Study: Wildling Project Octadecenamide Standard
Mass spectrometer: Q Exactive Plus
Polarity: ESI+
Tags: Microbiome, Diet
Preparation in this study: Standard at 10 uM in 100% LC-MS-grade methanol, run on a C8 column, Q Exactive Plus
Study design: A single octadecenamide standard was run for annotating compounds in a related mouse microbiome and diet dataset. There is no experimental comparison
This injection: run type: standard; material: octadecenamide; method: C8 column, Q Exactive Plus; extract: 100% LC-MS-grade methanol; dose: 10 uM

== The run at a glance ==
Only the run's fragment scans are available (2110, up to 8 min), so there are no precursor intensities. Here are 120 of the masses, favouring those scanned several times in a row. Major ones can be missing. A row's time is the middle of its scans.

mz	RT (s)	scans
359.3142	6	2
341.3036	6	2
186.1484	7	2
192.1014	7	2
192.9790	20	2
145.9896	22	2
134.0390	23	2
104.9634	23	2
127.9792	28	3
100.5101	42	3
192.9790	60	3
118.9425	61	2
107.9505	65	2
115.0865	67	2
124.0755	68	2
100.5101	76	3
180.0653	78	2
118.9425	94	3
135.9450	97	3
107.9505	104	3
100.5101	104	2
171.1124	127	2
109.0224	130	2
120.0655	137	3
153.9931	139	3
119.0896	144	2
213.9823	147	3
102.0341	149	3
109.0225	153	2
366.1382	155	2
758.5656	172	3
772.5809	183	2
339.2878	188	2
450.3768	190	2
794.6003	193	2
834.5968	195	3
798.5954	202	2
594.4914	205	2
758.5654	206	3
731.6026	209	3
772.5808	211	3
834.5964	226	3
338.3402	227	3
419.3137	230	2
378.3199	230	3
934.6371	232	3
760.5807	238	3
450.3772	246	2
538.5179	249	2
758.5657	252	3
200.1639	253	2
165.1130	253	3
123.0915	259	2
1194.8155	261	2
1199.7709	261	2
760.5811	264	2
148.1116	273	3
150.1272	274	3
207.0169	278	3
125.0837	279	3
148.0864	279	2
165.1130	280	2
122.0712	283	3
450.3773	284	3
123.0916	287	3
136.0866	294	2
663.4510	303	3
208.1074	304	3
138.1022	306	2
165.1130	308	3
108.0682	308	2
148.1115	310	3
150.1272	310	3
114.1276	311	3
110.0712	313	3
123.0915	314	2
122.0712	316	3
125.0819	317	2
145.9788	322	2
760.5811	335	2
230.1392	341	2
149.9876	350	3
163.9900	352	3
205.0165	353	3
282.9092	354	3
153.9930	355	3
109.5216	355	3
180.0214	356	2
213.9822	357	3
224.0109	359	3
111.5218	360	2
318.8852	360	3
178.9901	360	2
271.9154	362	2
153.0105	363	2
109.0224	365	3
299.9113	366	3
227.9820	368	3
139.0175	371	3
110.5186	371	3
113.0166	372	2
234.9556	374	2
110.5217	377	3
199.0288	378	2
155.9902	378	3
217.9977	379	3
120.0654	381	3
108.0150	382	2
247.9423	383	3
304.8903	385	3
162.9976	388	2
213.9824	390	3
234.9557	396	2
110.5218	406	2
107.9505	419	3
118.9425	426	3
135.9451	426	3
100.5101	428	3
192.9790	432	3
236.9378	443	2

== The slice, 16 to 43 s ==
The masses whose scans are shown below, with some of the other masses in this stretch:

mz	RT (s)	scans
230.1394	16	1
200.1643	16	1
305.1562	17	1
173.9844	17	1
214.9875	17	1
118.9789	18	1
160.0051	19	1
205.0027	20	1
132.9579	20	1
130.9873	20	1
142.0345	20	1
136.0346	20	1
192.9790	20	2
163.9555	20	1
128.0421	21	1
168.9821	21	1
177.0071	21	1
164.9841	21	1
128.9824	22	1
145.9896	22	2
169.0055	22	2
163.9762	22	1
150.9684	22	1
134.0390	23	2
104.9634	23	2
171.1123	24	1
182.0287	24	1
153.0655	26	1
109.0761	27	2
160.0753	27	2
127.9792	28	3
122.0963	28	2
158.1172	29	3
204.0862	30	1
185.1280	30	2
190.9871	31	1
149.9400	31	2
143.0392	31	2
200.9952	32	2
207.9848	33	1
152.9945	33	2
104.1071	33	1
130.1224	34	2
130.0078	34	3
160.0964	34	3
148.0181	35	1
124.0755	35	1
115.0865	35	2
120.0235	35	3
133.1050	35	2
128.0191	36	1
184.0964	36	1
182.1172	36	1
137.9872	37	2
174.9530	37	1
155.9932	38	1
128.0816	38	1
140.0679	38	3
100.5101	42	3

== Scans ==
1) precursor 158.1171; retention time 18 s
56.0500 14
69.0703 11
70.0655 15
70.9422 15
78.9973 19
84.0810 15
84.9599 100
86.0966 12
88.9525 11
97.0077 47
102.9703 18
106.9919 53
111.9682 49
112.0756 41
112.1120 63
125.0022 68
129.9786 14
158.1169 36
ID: Composition C8H16NO2+; not identified further. Some main peaks are unassigned, so the spectrum may be mixed.

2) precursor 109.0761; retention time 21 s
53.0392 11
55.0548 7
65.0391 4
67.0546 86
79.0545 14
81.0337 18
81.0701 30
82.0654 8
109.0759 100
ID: Likely formula C6H8N2 ([M+H]+, ion C6H9N2+). Confidence 0.98. Class: Diazines.
Peak formulas, by exact mass:
  109.0759 C6H9N2+ (precursor)
  82.0654 C5H8N+ loss of HCN
  67.0546 C5H7+ loss of CH2N2
  65.0391 C5H5+ loss of CH4N2
  55.0548 C4H7+ loss of C2H2N2
  53.0392 C4H5+ loss of C2H4N2
Chance of each structure for C6H8N2 [M+H]+:
  2,5-dimethylpyrazine, Cc1cnc(C)cn1 (18%)
  2,6-dimethylpyrazine, Cc1cncc(C)n1 (15%)
  2,3-dimethylpyrazine, Cc1nccnc1C (7%)
  other (60%)

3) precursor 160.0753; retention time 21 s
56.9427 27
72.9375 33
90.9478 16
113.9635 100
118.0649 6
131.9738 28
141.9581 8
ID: Best ion formula, uncertain: C10H10NO+. This spectrum alone may not be enough to confirm it. Some main peaks are unassigned, so the spectrum may be mixed.

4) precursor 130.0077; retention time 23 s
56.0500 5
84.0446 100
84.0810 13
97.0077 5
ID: Unassigned.

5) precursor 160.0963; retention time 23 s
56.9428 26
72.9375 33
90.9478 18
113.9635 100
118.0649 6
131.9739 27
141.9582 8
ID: Composition C7H14NO3+; not identified further. Some main peaks are unassigned, so the spectrum may be mixed.

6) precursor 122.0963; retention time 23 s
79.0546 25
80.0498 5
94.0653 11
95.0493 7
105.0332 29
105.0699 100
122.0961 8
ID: [M+H]+ of C8H11N; a weak lead is Phenethylamine, NCCc1ccccc1 or something close to it. Confidence 0.62.
Peak formulas, by exact mass:
  122.0961 C8H12N+ (precursor)
  105.0699 C8H9+ loss of NH3
  94.0653 C6H8N+ loss of C2H4
  80.0498 C5H6N+ loss of C3H6
  79.0546 C6H7+ loss of C2H5N
Chance of each structure for C8H11N [M+H]+:
  Phenethylamine, NCCc1ccccc1 (44%)
  other (56%)

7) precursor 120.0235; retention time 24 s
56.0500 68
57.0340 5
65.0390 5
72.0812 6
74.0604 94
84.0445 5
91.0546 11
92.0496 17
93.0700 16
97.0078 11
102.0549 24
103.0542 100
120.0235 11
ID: Small ions: 57.0340 C3H5O+, 56.0500 C3H6N+.

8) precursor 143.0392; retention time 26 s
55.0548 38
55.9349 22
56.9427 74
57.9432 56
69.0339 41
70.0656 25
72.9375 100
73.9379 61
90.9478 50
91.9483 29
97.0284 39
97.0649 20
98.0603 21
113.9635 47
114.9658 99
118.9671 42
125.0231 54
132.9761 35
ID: Small ions: 98.0603 C5H8NO+, 97.0649 C6H9O+, 70.0656 C4H8N+, 69.0339 C4H5O+, 55.0548 C4H7+. Commonly read as 70.0656 (proline immonium), though other structures fit.

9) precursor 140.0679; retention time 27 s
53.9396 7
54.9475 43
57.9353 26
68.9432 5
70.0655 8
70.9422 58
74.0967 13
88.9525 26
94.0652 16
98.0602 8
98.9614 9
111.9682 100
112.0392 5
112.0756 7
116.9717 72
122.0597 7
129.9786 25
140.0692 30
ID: Best ion formula, uncertain: C5H11NNaO2+. This spectrum alone may not be enough to confirm it. Some main peaks are unassigned, so the spectrum may be mixed.

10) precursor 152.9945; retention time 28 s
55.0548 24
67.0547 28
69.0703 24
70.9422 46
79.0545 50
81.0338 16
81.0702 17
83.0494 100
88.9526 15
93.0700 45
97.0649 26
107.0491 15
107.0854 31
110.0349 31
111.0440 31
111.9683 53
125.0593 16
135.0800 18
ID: No annotation.

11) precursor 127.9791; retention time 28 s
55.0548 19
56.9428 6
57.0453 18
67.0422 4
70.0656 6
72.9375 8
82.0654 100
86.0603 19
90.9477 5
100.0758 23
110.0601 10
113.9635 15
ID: Not annotated.

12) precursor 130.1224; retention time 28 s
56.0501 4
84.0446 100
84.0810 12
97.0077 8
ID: Best ion formula, uncertain: C7H16NO+. Some main peaks are unassigned, so the spectrum may be mixed.

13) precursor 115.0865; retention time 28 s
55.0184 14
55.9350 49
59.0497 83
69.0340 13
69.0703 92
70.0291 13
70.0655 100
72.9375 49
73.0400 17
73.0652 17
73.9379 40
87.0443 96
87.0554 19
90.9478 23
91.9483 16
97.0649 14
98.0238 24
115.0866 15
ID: Likely formula C5H10N2O ([M+H]+, ion C5H11N2O+).

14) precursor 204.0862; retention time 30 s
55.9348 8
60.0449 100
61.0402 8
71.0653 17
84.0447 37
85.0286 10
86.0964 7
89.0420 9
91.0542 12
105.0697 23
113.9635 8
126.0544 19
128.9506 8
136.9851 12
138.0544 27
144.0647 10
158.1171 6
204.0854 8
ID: Composition C8H14NO5+; not identified further. Confidence 0.93.
Peak formulas, by exact mass:
  204.0854 C8H14NO5+ (precursor)
  144.0647 C6H10NO3+ loss of C2H4O2
  138.0544 C7H8NO2+
  126.0544 C6H8NO2+ loss of C2H6O3
  91.0542 C7H7+
  86.0964 C5H12N+
  85.0286 C4H5O2+
  84.0447 C4H6NO+
  60.0449 C2H6NO+
Chance of each structure for C8H13NO5 [M+H]+:
  CC1=NC2C(O1)OC(CO)C(O)C2O (21%)
  CC(=O)NC(C=O)C1OCC(O)C1O (4%)
  other (75%)

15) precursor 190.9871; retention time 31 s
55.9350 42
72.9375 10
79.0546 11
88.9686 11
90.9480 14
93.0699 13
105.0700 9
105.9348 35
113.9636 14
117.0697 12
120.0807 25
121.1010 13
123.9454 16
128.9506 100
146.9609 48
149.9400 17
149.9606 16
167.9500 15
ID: Likely inorganic or metal-containing ion. Confidence 0.80.

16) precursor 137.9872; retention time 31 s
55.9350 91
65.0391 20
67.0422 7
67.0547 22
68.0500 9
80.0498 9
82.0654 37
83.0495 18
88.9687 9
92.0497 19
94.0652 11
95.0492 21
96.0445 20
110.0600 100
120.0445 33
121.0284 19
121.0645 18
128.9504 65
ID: No confident match or formula.

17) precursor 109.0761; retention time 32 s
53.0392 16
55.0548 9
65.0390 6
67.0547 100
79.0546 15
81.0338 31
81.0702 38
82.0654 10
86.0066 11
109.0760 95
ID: Likely formula C6H8N2 ([M+H]+, ion C6H9N2+). Confidence 0.96.
Peak formulas, by exact mass:
  109.0760 C6H9N2+ (precursor)
  82.0654 C5H8N+ loss of HCN
  67.0547 C5H7+ loss of CH2N2
  65.0390 C5H5+ loss of CH4N2
  55.0548 C4H7+ loss of C2H2N2
  53.0392 C4H5+ loss of C2H4N2

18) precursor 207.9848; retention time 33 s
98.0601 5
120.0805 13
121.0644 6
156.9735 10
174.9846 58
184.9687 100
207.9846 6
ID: Likely inorganic or metal-containing ion. Confidence 0.80.

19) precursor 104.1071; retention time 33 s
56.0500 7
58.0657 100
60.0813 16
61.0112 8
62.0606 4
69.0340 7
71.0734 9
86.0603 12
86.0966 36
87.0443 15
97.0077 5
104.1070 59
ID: Composition C5H14NO+; not identified further. Confidence 1.00. Class: Organonitrogen compounds.
Peak formulas, by exact mass:
  104.1070 C5H14NO+ (precursor)
  86.0966 C5H12N+ loss of H2O
  62.0606 C2H8NO+ loss of C3H6
  60.0813 C3H10N+ loss of C2H4O
  58.0657 C3H8N+ loss of C2H6O
  56.0500 C3H6N+

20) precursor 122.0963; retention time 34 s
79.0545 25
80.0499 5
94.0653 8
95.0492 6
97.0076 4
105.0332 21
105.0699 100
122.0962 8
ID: Composition C8H12N+; not identified further. Confidence 1.00.
Peak formulas, by exact mass:
  122.0962 C8H12N+ (precursor)
  105.0699 C8H9+ loss of NH3
  94.0653 C6H8N+ loss of C2H4
  80.0499 C5H6N+ loss of C3H6
  79.0545 C6H7+ loss of C2H5N

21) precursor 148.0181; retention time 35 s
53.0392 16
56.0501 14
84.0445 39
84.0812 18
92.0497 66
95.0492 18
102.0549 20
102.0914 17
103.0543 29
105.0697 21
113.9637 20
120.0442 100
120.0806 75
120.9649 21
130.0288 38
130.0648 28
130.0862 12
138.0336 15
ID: Small ions: 56.0501 C3H6N+, 53.0392 C4H5+.

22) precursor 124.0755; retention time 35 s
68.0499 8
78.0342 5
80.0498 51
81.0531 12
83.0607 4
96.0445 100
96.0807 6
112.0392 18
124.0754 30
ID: Composition C7H10NO+; not identified further. Confidence 1.00.
Peak formulas, by exact mass:
  124.0754 C7H10NO+ (precursor)
  96.0807 C6H10N+ loss of CO
  96.0445 C5H6NO+ loss of C2H4
  80.0498 C5H6N+ loss of C2H4O
  78.0342 C5H4N+ loss of C2H6O
  68.0499 C4H6N+ loss of C3H4O

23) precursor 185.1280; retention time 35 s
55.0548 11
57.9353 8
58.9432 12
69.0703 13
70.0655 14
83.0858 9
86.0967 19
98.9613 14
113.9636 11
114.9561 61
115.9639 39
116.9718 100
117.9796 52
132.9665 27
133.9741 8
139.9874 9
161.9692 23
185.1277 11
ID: Best ion formula, uncertain: C9H17N2O2+. This spectrum alone may not be enough to confirm it. Some main peaks are unassigned, so the spectrum may be mixed.

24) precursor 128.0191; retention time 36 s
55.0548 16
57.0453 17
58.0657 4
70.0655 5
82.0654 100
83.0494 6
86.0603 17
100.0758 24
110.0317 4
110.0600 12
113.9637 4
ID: Small ions: 57.0453 C2H5N2+.

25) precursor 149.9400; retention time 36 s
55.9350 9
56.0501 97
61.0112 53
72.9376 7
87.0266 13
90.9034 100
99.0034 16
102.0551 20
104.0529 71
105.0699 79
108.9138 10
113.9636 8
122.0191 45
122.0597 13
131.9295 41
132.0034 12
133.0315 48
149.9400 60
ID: Precursor loses H2O to 131.9295.

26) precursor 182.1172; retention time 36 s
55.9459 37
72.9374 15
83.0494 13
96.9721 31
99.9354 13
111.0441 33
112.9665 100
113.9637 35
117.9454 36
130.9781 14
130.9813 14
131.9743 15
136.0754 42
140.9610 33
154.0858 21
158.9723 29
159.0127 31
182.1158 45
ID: Likely formula C10H15NO2 ([M+H]+, ion C10H16NO2+). Some main peaks are unassigned, so the spectrum may be mixed.

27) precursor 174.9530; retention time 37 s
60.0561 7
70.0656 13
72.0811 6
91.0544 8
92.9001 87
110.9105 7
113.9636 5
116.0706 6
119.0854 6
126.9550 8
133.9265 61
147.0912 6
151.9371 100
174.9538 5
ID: Likely inorganic or metal-containing ion. Confidence 0.80.

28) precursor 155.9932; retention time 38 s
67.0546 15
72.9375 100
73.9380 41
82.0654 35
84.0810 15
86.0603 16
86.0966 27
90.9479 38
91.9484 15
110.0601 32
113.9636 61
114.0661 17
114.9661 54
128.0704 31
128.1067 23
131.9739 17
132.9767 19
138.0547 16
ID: Likely inorganic or metal-containing ion. Confidence 0.80.

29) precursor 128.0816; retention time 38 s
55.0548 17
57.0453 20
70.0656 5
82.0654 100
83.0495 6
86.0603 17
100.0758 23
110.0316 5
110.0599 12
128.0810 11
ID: Composition C5H10N3O+; not identified further.

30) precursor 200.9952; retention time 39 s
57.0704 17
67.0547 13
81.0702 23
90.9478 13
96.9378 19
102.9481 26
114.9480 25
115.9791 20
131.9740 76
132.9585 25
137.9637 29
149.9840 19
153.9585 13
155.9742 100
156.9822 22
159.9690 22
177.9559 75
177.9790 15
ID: Likely inorganic or metal-containing ion. Confidence 0.80.

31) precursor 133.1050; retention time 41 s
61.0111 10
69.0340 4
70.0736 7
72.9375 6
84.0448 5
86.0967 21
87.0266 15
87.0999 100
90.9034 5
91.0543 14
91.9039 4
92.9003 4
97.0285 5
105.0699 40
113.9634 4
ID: Precursor loses CH2O2 to 87.0999.

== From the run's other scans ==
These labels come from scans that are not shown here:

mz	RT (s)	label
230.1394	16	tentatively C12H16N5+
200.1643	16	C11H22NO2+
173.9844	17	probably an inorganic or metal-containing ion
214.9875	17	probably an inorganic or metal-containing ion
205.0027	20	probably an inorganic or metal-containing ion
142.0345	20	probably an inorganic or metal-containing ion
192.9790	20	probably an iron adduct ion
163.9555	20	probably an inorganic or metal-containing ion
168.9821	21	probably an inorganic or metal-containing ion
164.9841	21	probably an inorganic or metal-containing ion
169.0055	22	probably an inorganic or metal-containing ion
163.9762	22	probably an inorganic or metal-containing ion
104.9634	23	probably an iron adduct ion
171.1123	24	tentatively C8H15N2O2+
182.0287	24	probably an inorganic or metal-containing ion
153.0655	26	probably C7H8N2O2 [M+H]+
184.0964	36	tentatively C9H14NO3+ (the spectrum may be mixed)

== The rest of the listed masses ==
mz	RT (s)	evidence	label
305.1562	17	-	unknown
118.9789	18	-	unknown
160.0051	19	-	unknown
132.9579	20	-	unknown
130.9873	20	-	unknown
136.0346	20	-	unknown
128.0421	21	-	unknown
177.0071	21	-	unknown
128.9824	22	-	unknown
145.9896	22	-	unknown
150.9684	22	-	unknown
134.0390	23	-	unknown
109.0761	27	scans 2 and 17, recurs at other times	probably C6H8N2 [M+H]+ (perhaps background, or a peak's tail)
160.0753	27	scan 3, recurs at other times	tentatively C10H10NO+ (the spectrum may be mixed) (perhaps background, or a peak's tail)
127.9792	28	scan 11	unknown
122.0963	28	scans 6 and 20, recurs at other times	tentatively Phenethylamine or an isomer, C8H11N [M+H]+ (perhaps background, or a peak's tail)
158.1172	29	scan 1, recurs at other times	probably C8H16NO2+ (the spectrum may be mixed) (perhaps background, or a peak's tail)
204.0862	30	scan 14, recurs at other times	C8H14NO5+ (perhaps background, or a peak's tail)
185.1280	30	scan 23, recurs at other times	tentatively C9H17N2O2+ (the spectrum may be mixed) (perhaps background, or a peak's tail)
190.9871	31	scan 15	probably an inorganic or metal-containing ion
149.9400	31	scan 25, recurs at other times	unknown (perhaps background, or a peak's tail)
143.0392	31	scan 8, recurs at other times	unknown (perhaps background, or a peak's tail)
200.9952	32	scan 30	probably an inorganic or metal-containing ion
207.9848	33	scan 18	probably an inorganic or metal-containing ion
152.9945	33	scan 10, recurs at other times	unknown (perhaps background, or a peak's tail)
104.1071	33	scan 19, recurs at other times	C5H14NO+ (perhaps background, or a peak's tail)
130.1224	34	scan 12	tentatively C7H16NO+ (the spectrum may be mixed)
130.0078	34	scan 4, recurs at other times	unknown (perhaps background, or a peak's tail)
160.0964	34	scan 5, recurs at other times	probably C7H14NO3+ (the spectrum may be mixed) (perhaps background, or a peak's tail)
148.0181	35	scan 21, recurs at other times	unknown (perhaps background, or a peak's tail)
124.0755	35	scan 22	C7H10NO+
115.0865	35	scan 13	probably C5H10N2O [M+H]+
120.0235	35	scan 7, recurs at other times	unknown (perhaps background, or a peak's tail)
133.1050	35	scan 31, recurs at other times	unknown (perhaps background, or a peak's tail)
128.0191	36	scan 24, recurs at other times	unknown (perhaps background, or a peak's tail)
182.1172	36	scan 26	probably C10H15NO2 [M+H]+ (the spectrum may be mixed)
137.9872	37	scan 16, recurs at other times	unknown (perhaps background, or a peak's tail)
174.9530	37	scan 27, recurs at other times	probably an inorganic or metal-containing ion (perhaps background, or a peak's tail)
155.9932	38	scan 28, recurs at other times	probably an inorganic or metal-containing ion (perhaps background, or a peak's tail)
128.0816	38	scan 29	probably C5H10N3O+
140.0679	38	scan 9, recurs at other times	tentatively C5H11NNaO2+ (the spectrum may be mixed) (perhaps background, or a peak's tail)
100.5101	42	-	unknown